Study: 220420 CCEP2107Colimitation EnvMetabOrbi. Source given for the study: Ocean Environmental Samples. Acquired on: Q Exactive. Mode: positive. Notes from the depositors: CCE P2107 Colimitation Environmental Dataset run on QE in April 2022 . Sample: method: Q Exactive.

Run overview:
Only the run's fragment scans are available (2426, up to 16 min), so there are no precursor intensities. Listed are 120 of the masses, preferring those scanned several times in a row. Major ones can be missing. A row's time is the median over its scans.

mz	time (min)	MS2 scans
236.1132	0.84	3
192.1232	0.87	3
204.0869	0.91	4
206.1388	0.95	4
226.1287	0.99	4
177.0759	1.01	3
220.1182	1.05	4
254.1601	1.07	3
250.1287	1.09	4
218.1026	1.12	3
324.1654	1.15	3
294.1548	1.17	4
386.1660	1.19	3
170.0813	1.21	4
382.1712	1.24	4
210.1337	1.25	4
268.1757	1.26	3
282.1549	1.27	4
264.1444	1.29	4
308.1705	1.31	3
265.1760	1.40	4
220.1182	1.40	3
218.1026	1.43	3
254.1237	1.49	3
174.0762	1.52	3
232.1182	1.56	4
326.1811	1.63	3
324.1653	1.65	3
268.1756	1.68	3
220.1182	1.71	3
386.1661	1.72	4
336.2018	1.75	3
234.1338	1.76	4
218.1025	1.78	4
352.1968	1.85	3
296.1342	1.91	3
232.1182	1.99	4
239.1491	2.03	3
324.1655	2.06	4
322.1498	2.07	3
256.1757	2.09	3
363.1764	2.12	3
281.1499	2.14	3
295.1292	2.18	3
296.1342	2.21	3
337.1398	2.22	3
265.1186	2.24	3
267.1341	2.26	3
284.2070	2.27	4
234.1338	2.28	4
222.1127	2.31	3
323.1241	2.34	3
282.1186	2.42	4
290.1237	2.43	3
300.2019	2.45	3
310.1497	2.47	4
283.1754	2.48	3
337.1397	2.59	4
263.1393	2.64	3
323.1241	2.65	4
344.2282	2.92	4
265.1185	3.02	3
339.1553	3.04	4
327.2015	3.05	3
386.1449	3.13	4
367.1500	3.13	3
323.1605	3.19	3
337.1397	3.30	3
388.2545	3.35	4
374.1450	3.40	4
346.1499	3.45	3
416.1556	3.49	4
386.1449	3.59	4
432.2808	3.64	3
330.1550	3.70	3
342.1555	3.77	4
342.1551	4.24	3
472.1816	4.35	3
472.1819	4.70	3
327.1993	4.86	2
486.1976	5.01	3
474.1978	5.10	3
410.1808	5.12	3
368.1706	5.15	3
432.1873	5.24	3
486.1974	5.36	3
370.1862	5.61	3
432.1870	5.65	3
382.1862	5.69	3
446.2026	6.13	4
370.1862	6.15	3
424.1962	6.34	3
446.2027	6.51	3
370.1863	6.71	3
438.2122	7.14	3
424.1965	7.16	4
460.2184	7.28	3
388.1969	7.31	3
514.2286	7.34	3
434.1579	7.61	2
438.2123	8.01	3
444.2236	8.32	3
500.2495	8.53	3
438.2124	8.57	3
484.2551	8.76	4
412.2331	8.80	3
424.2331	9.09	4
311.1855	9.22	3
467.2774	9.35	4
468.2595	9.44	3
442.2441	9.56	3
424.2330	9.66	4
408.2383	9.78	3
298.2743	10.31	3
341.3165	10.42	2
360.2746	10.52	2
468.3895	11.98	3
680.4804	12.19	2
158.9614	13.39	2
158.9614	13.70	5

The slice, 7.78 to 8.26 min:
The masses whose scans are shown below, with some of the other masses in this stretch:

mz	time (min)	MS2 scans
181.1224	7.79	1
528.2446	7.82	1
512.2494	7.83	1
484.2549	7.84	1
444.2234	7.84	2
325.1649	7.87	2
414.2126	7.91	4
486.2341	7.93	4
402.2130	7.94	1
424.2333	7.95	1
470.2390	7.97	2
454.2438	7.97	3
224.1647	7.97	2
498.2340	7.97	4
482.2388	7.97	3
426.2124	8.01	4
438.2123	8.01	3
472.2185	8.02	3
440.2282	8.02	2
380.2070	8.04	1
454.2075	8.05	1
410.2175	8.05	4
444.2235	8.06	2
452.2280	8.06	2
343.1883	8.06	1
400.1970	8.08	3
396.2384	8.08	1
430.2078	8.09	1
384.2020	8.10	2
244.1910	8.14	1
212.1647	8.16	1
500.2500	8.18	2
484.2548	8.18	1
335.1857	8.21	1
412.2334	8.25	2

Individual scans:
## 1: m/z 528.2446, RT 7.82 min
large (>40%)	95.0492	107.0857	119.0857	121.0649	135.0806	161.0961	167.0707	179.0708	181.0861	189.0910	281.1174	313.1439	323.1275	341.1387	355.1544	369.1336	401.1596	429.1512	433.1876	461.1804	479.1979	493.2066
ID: Ion formula probably C25H38NO11+.
Annotated peaks:
- 95.0492 C6H7O+
- 107.0857 C8H11+
- 119.0857 C9H11+
- 121.0649 C8H9O+
- 135.0806 C9H11O+
- 161.0961 C11H13O+
- 167.0707 C9H11O3+
- 179.0708 C10H11O3+
- 181.0861 C10H13O3+
- 189.0910 C12H13O2+
- 281.1174 C18H17O3+
- 401.1596 C22H25O7+
- 461.1804 C24H29O9+
- 493.2066 C25H33O10+ (H2O + NH3 lost)

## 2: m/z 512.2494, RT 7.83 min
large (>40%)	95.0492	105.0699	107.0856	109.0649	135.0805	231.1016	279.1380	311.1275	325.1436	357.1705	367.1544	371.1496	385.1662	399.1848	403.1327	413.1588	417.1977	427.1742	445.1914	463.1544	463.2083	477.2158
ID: Ion formula probably C25H38NO10+.

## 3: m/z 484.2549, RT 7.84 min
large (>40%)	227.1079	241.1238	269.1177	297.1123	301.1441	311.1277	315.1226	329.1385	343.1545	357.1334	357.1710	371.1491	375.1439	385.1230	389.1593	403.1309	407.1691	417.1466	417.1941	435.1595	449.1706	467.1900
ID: Ion formula probably C24H38NO9+. This scan alone may not settle the call. Some main peaks are unassigned, so the spectrum may be mixed.

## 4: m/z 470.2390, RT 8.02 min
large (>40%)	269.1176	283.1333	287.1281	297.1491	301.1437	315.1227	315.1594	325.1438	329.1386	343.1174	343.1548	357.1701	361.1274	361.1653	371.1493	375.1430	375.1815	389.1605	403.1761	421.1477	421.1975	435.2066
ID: C23H36NO9+; most likely C23H32O9 as [M+NH4]+. No structure assigned.

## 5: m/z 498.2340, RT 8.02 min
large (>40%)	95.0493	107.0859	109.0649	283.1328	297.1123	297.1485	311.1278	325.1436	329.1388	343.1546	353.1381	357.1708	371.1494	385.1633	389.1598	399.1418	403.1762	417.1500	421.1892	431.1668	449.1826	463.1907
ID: C24H36NO10+; most likely C24H32O10 as [M+NH4]+. No structure assigned.
Annotated peaks:
- 95.0493 C6H7O+
- 107.0859 C8H11+
- 109.0649 C7H9O+
- 353.1381 C21H21O5+
- 357.1708 C21H25O5+
- 371.1494 C21H23O6+
- 389.1598 C21H25O7+
- 403.1762 C22H27O7+

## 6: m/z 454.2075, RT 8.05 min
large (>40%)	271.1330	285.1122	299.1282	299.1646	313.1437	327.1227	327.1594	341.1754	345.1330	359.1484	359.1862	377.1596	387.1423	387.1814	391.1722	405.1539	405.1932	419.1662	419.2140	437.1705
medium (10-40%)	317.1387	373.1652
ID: C22H32NO9+; most likely C22H28O9 as [M+NH4]+. No structure assigned.
Annotated peaks:
- 271.1330 C17H19O3+
- 299.1646 C19H23O3+
- 313.1437 C19H21O4+
- 317.1387 C18H21O5+
- 327.1227 C19H19O5+
- 327.1594 C20H23O4+
- 341.1754 C21H25O4+
- 345.1330 C19H21O6+
- 359.1484 C20H23O6+
- 359.1862 C21H27O5+ (CH5NO4 lost)
- 373.1652 C21H25O6+
- 377.1596 C20H25O7+ (C2H7NO2 lost)
- 405.1539 C21H25O8+

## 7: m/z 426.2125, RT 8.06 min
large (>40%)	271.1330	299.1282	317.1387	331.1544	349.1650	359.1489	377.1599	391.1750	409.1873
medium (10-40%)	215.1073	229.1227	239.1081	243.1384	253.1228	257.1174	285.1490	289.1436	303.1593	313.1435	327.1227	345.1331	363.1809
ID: C21H32NO8+; most likely C21H28O8 as [M+NH4]+. No structure assigned.
Annotated peaks:
- 215.1073 C14H15O2+
- 229.1227 C15H17O2+
- 243.1384 C16H19O2+
- 285.1490 C18H21O3+
- 289.1436 C17H21O4+
- 299.1282 C18H19O4+
- 303.1593 C18H23O4+
- 313.1435 C19H21O4+
- 317.1387 C18H21O5+
- 327.1227 C19H19O5+
- 331.1544 C19H23O5+
- 345.1331 C19H21O6+
- 349.1650 C19H25O6+ (C2H7NO2 lost)
- 359.1489 C20H23O6+
- 363.1809 C20H27O6+ (CH5NO2 lost)
- 377.1599 C20H25O7+
- 391.1750 C21H27O7+ (H2O + NH3 lost)
- 409.1873 C21H29O8+ (NH3 lost)

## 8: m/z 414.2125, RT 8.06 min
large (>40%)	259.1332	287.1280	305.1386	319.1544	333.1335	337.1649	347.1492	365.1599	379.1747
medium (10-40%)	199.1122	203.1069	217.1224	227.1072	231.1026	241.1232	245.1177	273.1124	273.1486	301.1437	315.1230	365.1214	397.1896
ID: C20H32NO8+; most likely C20H28O8 as [M+NH4]+. No structure assigned.
Annotated peaks:
- 199.1122 C14H15O+
- 203.1069 C13H15O2+
- 217.1224 C14H17O2+
- 227.1072 C15H15O2+
- 273.1486 C17H21O3+
- 287.1280 C17H19O4+
- 301.1437 C18H21O4+
- 305.1386 C17H21O5+
- 315.1230 C18H19O5+
- 319.1544 C18H23O5+
- 333.1335 C18H21O6+
- 337.1649 C18H25O6+ (C2H7NO2 lost)
- 347.1492 C19H23O6+
- 365.1599 C19H25O7+
- 379.1747 C20H27O7+ (H2O + NH3 lost)

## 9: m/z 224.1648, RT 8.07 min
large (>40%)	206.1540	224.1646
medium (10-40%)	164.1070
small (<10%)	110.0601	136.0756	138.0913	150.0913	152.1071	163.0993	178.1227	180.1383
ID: C13H22NO2+; most likely C13H21NO2 as [M+H]+. No structure assigned.
Annotated peaks:
- 138.0913 C8H12NO+ (C5H10O lost)
- 152.1071 C9H14NO+ (C4H8O lost)
- 164.1070 C10H14NO+ (C3H8O lost)
- 178.1227 C11H16NO+ (C2H6O lost)
- 206.1540 C13H20NO+ (H2O lost)
- 224.1646 precursor

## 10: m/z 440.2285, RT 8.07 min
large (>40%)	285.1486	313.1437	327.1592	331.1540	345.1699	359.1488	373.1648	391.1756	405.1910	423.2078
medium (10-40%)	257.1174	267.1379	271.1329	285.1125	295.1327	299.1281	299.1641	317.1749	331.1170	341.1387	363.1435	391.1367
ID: C22H34NO8+; most likely C22H30O8 as [M+NH4]+. No structure assigned.
Annotated peaks:
- 295.1327 C19H19O3+
- 299.1641 C19H23O3+
- 313.1437 C19H21O4+
- 317.1749 C19H25O4+
- 327.1592 C20H23O4+
- 331.1540 C19H23O5+
- 341.1387 C20H21O5+
- 345.1699 C20H25O5+
- 359.1488 C20H23O6+
- 363.1435 C19H23O7+
- 373.1648 C21H25O6+
- 391.1756 C21H27O7+
- 405.1910 C22H29O7+ (H2O + NH3 lost)

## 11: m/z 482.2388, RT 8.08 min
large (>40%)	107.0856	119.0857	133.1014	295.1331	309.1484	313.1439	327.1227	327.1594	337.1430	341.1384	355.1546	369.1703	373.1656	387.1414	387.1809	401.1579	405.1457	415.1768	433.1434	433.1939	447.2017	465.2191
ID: Ion formula C24H36NO9+; adduct and structure open.
Annotated peaks:
- 107.0856 C8H11+
- 119.0857 C9H11+
- 133.1014 C10H13+
- 337.1430 C21H21O4+
- 355.1546 C21H23O5+
- 369.1703 C22H25O5+
- 373.1656 C21H25O6+
- 387.1809 C22H27O6+
- 447.2017 C24H31O8+ (H2O + NH3 lost)

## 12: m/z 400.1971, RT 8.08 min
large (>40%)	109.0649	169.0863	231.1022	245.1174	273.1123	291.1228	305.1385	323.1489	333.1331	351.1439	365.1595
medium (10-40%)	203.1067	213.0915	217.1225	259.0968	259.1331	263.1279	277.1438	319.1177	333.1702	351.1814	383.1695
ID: C19H30NO8+; most likely C19H26O8 as [M+NH4]+. No structure assigned.
Annotated peaks:
- 109.0649 C7H9O+
- 169.0863 C9H13O3+
- 203.1067 C13H15O2+
- 213.0915 C14H13O2+
- 217.1225 C14H17O2+
- 259.1331 C16H19O3+
- 263.1279 C15H19O4+
- 273.1123 C16H17O4+
- 277.1438 C16H21O4+
- 291.1228 C16H19O5+
- 305.1385 C17H21O5+
- 319.1177 C17H19O6+
- 323.1489 C17H23O6+ (C2H7NO2 lost)
- 333.1331 C18H21O6+
- 351.1439 C18H23O7+
- 365.1595 C19H25O7+ (H2O + NH3 lost)
- 383.1695 C19H27O8+ (NH3 lost)

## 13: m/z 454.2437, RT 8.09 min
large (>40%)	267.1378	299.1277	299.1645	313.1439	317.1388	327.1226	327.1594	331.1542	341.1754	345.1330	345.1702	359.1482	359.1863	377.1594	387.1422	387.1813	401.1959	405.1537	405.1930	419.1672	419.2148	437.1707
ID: C23H36NO8+; most likely C23H32O8 as [M+NH4]+. No structure assigned.

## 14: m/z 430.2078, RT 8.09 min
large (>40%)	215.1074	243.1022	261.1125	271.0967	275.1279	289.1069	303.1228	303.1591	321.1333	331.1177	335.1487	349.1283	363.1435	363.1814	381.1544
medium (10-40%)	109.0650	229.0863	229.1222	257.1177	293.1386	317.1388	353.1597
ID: C20H32NO9+; most likely C20H28O9 as [M+NH4]+. No structure assigned.
Annotated peaks:
- 109.0650 C7H9O+
- 215.1074 C14H15O2+
- 229.0863 C14H13O3+
- 229.1222 C15H17O2+
- 293.1386 C16H21O5+
- 303.1228 C17H19O5+
- 303.1591 C18H23O4+
- 317.1388 C18H21O5+
- 321.1333 C17H21O6+
- 331.1177 C18H19O6+
- 335.1487 C18H23O6+
- 349.1283 C18H21O7+
- 353.1597 C18H25O7+ (C2H7NO2 lost)
- 363.1435 C19H23O7+
- 381.1544 C19H25O8+

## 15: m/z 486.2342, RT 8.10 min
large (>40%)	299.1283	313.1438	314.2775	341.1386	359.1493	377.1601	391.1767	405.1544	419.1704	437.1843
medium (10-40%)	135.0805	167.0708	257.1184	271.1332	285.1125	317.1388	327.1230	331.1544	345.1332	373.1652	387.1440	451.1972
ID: C23H36NO10+; most likely C23H32O10 as [M+NH4]+. No structure assigned.
Annotated peaks:
- 135.0805 C9H11O+
- 167.0708 C9H11O3+
- 257.1184 C16H17O3+
- 341.1386 C20H21O5+
- 359.1493 C20H23O6+
- 373.1652 C21H25O6+
- 377.1601 C20H25O7+
- 387.1440 C21H23O7+
- 391.1767 C21H27O7+
- 405.1544 C21H25O8+
- 419.1704 C22H27O8+
- 451.1972 C23H31O9+ (H2O + NH3 lost)

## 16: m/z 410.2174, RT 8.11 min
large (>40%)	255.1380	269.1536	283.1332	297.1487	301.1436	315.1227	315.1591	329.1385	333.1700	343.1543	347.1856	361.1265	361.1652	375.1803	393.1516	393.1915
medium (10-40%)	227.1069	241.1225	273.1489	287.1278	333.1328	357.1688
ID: C21H32NO7+; most likely C21H28O7 as [M+NH4]+. No structure assigned.
Annotated peaks:
- 269.1536 C18H21O2+
- 273.1489 C17H21O3+
- 283.1332 C18H19O3+
- 297.1487 C19H21O3+
- 301.1436 C18H21O4+
- 315.1227 C18H19O5+
- 315.1591 C19H23O4+
- 329.1385 C19H21O5+
- 333.1328 C18H21O6+
- 333.1700 C19H25O5+ (C2H7NO2 lost)
- 343.1543 C20H23O5+
- 347.1856 C20H27O5+ (CH5NO2 lost)
- 361.1652 C20H25O6+
- 375.1803 C21H27O6+ (H2O + NH3 lost)
- 393.1915 C21H29O7+ (NH3 lost)

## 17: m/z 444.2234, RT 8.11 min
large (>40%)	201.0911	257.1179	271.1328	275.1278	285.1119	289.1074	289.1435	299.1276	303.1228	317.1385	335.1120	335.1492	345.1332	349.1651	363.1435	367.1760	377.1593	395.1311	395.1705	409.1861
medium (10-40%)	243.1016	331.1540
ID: C21H34NO9+; most likely C21H30O9 as [M+NH4]+. No structure assigned.
Annotated peaks:
- 201.0911 C13H13O2+
- 243.1016 C15H15O3+
- 299.1276 C18H19O4+
- 317.1385 C18H21O5+
- 331.1540 C19H23O5+
- 335.1492 C18H23O6+
- 345.1332 C19H21O6+
- 349.1651 C19H25O6+
- 363.1435 C19H23O7+
- 367.1760 C19H27O7+ (C2H7NO2 lost)
- 377.1593 C20H25O7+
- 395.1705 C20H27O8+
- 409.1861 C21H29O8+ (H2O + NH3 lost)

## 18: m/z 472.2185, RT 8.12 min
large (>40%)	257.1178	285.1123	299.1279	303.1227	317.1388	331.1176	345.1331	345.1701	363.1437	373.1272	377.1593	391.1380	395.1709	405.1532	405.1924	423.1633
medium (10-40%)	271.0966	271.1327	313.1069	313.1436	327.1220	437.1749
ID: C22H34NO10+; most likely C22H30O10 as [M+NH4]+. No structure assigned.
Annotated peaks:
- 257.1178 C16H17O3+
- 313.1436 C19H21O4+
- 345.1331 C19H21O6+
- 345.1701 C20H25O5+
- 363.1437 C19H23O7+
- 377.1593 C20H25O7+
- 391.1380 C20H23O8+
- 395.1709 C20H27O8+ (C2H7NO2 lost)

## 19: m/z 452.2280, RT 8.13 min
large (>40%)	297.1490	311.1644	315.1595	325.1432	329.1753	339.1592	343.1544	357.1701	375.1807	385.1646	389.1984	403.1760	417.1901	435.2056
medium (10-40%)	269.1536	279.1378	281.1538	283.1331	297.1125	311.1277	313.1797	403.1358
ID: C23H34NO8+; most likely C23H30O8 as [M+NH4]+. No structure assigned.
Annotated peaks:
- 269.1536 C18H21O2+
- 311.1644 C20H23O3+
- 313.1797 C20H25O3+
- 315.1595 C19H23O4+
- 325.1432 C20H21O4+
- 329.1753 C20H25O4+
- 339.1592 C21H23O4+
- 343.1544 C20H23O5+
- 357.1701 C21H25O5+
- 375.1807 C21H27O6+ (C2H7NO2 lost)
- 385.1646 C22H25O6+
- 403.1760 C22H27O7+
- 417.1901 C23H29O7+ (H2O + NH3 lost)

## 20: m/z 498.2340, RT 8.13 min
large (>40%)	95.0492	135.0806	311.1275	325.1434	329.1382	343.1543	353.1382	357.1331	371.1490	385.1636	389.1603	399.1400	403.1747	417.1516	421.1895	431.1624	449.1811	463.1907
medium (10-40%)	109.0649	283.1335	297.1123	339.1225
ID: C24H36NO10+; most likely C24H32O10 as [M+NH4]+. No structure assigned.
Annotated peaks:
- 95.0492 C6H7O+
- 109.0649 C7H9O+
- 135.0806 C9H11O+
- 353.1382 C21H21O5+
- 371.1490 C21H23O6+
- 389.1603 C21H25O7+
- 403.1747 C22H27O7+
- 449.1811 C23H29O9+

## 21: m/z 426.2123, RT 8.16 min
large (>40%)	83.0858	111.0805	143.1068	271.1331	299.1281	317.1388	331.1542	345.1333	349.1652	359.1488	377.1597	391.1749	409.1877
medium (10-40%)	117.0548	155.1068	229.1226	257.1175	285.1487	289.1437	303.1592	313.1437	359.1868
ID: C21H32NO8+; most likely C21H28O8 as [M+NH4]+. No structure assigned.
Annotated peaks:
- 83.0858 C6H11+
- 111.0805 C7H11O+
- 117.0548 C5H9O3+
- 143.1068 C8H15O2+
- 155.1068 C9H15O2+
- 229.1226 C15H17O2+
- 285.1487 C18H21O3+
- 289.1437 C17H21O4+
- 299.1281 C18H19O4+
- 303.1592 C18H23O4+
- 313.1437 C19H21O4+
- 317.1388 C18H21O5+
- 331.1542 C19H23O5+
- 345.1333 C19H21O6+
- 349.1652 C19H25O6+ (C2H7NO2 lost)
- 359.1488 C20H23O6+
- 377.1597 C20H25O7+
- 391.1749 C21H27O7+ (H2O + NH3 lost)

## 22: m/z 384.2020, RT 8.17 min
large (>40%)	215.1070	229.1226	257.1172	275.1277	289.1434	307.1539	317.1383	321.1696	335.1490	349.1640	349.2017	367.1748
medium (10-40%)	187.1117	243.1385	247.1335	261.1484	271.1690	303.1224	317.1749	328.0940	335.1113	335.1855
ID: C19H30NO7+; most likely C19H26O7 as [M+NH4]+. No structure assigned.
Annotated peaks:
- 187.1117 C13H15O+
- 243.1385 C16H19O2+
- 247.1335 C15H19O3+
- 257.1172 C16H17O3+
- 261.1484 C16H21O3+
- 271.1690 C18H23O2+
- 275.1277 C16H19O4+
- 289.1434 C17H21O4+
- 303.1224 C17H19O5+
- 307.1539 C17H23O5+ (C2H7NO2 lost)
- 317.1383 C18H21O5+
- 321.1696 C18H25O5+ (CH5NO2 lost)
- 335.1490 C18H23O6+
- 349.1640 C19H25O6+ (H2O + NH3 lost)
- 367.1748 C19H27O7+ (NH3 lost)

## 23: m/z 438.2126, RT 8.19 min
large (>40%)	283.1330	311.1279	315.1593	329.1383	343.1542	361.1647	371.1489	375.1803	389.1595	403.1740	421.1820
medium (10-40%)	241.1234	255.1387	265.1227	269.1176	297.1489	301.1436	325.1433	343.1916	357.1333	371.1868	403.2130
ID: C22H32NO8+; most likely C22H28O8 as [M+NH4]+. No structure assigned.
Annotated peaks:
- 241.1234 C16H17O2+
- 255.1387 C17H19O2+
- 297.1489 C19H21O3+
- 301.1436 C18H21O4+
- 311.1279 C19H19O4+
- 315.1593 C19H23O4+
- 325.1433 C20H21O4+
- 329.1383 C19H21O5+
- 343.1542 C20H23O5+
- 343.1916 C21H27O4+ (CH5NO4 lost)
- 357.1333 C20H21O6+
- 361.1647 C20H25O6+ (C2H7NO2 lost)
- 371.1489 C21H23O6+
- 375.1803 C21H27O6+ (CH5NO2 lost)
- 389.1595 C21H25O7+

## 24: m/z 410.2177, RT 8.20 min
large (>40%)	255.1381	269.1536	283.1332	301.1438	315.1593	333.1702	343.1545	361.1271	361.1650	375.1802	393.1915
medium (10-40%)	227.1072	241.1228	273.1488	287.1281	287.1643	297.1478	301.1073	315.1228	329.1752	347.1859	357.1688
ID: C21H32NO7+; most likely C21H28O7 as [M+NH4]+. No structure assigned.
Annotated peaks:
- 269.1536 C18H21O2+
- 273.1488 C17H21O3+
- 283.1332 C18H19O3+
- 287.1643 C18H23O3+
- 301.1438 C18H21O4+
- 315.1228 C18H19O5+
- 315.1593 C19H23O4+
- 329.1752 C20H25O4+
- 333.1702 C19H25O5+ (C2H7NO2 lost)
- 343.1545 C20H23O5+
- 347.1859 C20H27O5+ (CH5NO2 lost)
- 361.1650 C20H25O6+
- 375.1802 C21H27O6+ (H2O + NH3 lost)
- 393.1915 C21H29O7+ (NH3 lost)

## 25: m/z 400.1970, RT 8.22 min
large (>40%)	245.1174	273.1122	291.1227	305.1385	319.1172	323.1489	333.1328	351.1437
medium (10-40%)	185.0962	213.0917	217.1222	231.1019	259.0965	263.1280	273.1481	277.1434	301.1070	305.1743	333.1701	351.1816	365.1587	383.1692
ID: C19H30NO8+; most likely C19H26O8 as [M+NH4]+. No structure assigned.
Annotated peaks:
- 185.0962 C13H13O+
- 213.0917 C14H13O2+
- 217.1222 C14H17O2+
- 263.1280 C15H19O4+
- 273.1122 C16H17O4+
- 273.1481 C17H21O3+
- 277.1434 C16H21O4+
- 291.1227 C16H19O5+
- 301.1070 C17H17O5+
- 305.1385 C17H21O5+
- 305.1743 C18H25O4+ (CH5NO4 lost)
- 319.1172 C17H19O6+
- 323.1489 C17H23O6+ (C2H7NO2 lost)
- 333.1328 C18H21O6+
- 351.1437 C18H23O7+

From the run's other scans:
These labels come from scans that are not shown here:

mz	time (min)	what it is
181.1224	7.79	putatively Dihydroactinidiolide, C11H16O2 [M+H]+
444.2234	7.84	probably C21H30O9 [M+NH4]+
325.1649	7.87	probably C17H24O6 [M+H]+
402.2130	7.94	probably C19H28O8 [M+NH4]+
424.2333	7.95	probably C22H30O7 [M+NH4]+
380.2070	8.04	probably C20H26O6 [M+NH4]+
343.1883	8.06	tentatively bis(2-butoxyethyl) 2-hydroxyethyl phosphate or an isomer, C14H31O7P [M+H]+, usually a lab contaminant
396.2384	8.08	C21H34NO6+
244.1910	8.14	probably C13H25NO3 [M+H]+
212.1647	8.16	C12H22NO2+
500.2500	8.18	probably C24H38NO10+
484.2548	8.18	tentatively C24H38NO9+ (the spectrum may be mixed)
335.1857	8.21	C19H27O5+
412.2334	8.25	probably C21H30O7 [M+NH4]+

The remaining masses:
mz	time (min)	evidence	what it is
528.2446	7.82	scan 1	tentatively C25H38NO11+
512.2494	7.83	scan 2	tentatively C25H38NO10+
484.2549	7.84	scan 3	tentatively C24H38NO9+ (the spectrum may be mixed)
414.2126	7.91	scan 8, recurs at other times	probably C20H28O8 [M+NH4]+ (perhaps background, or a peak's tail)
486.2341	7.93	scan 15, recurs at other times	probably C23H32O10 [M+NH4]+ (perhaps background, or a peak's tail)
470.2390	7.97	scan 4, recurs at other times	probably C23H32O9 [M+NH4]+ (perhaps background, or a peak's tail)
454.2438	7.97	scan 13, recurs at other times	probably C23H32O8 [M+NH4]+ (perhaps background, or a peak's tail)
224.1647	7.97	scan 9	probably C13H21NO2 [M+H]+
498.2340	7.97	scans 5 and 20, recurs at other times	probably C24H32O10 [M+NH4]+ (perhaps background, or a peak's tail)
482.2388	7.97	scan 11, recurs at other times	C24H36NO9+ (perhaps background, or a peak's tail)
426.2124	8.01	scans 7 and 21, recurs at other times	probably C21H28O8 [M+NH4]+ (perhaps background, or a peak's tail)
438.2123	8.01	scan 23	probably C22H28O8 [M+NH4]+
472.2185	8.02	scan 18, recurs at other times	probably C22H30O10 [M+NH4]+ (perhaps background, or a peak's tail)
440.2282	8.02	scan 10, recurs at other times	probably C22H30O8 [M+NH4]+ (perhaps background, or a peak's tail)
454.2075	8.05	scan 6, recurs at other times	probably C22H28O9 [M+NH4]+ (perhaps background, or a peak's tail)
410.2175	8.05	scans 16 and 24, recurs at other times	probably C21H28O7 [M+NH4]+ (perhaps background, or a peak's tail)
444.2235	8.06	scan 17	probably C21H30O9 [M+NH4]+
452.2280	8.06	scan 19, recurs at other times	probably C23H30O8 [M+NH4]+ (perhaps background, or a peak's tail)
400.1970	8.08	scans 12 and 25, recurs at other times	probably C19H26O8 [M+NH4]+ (perhaps background, or a peak's tail)
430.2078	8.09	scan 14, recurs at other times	probably C20H28O9 [M+NH4]+ (perhaps background, or a peak's tail)
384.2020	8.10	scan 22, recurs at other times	probably C19H26O7 [M+NH4]+ (perhaps background, or a peak's tail)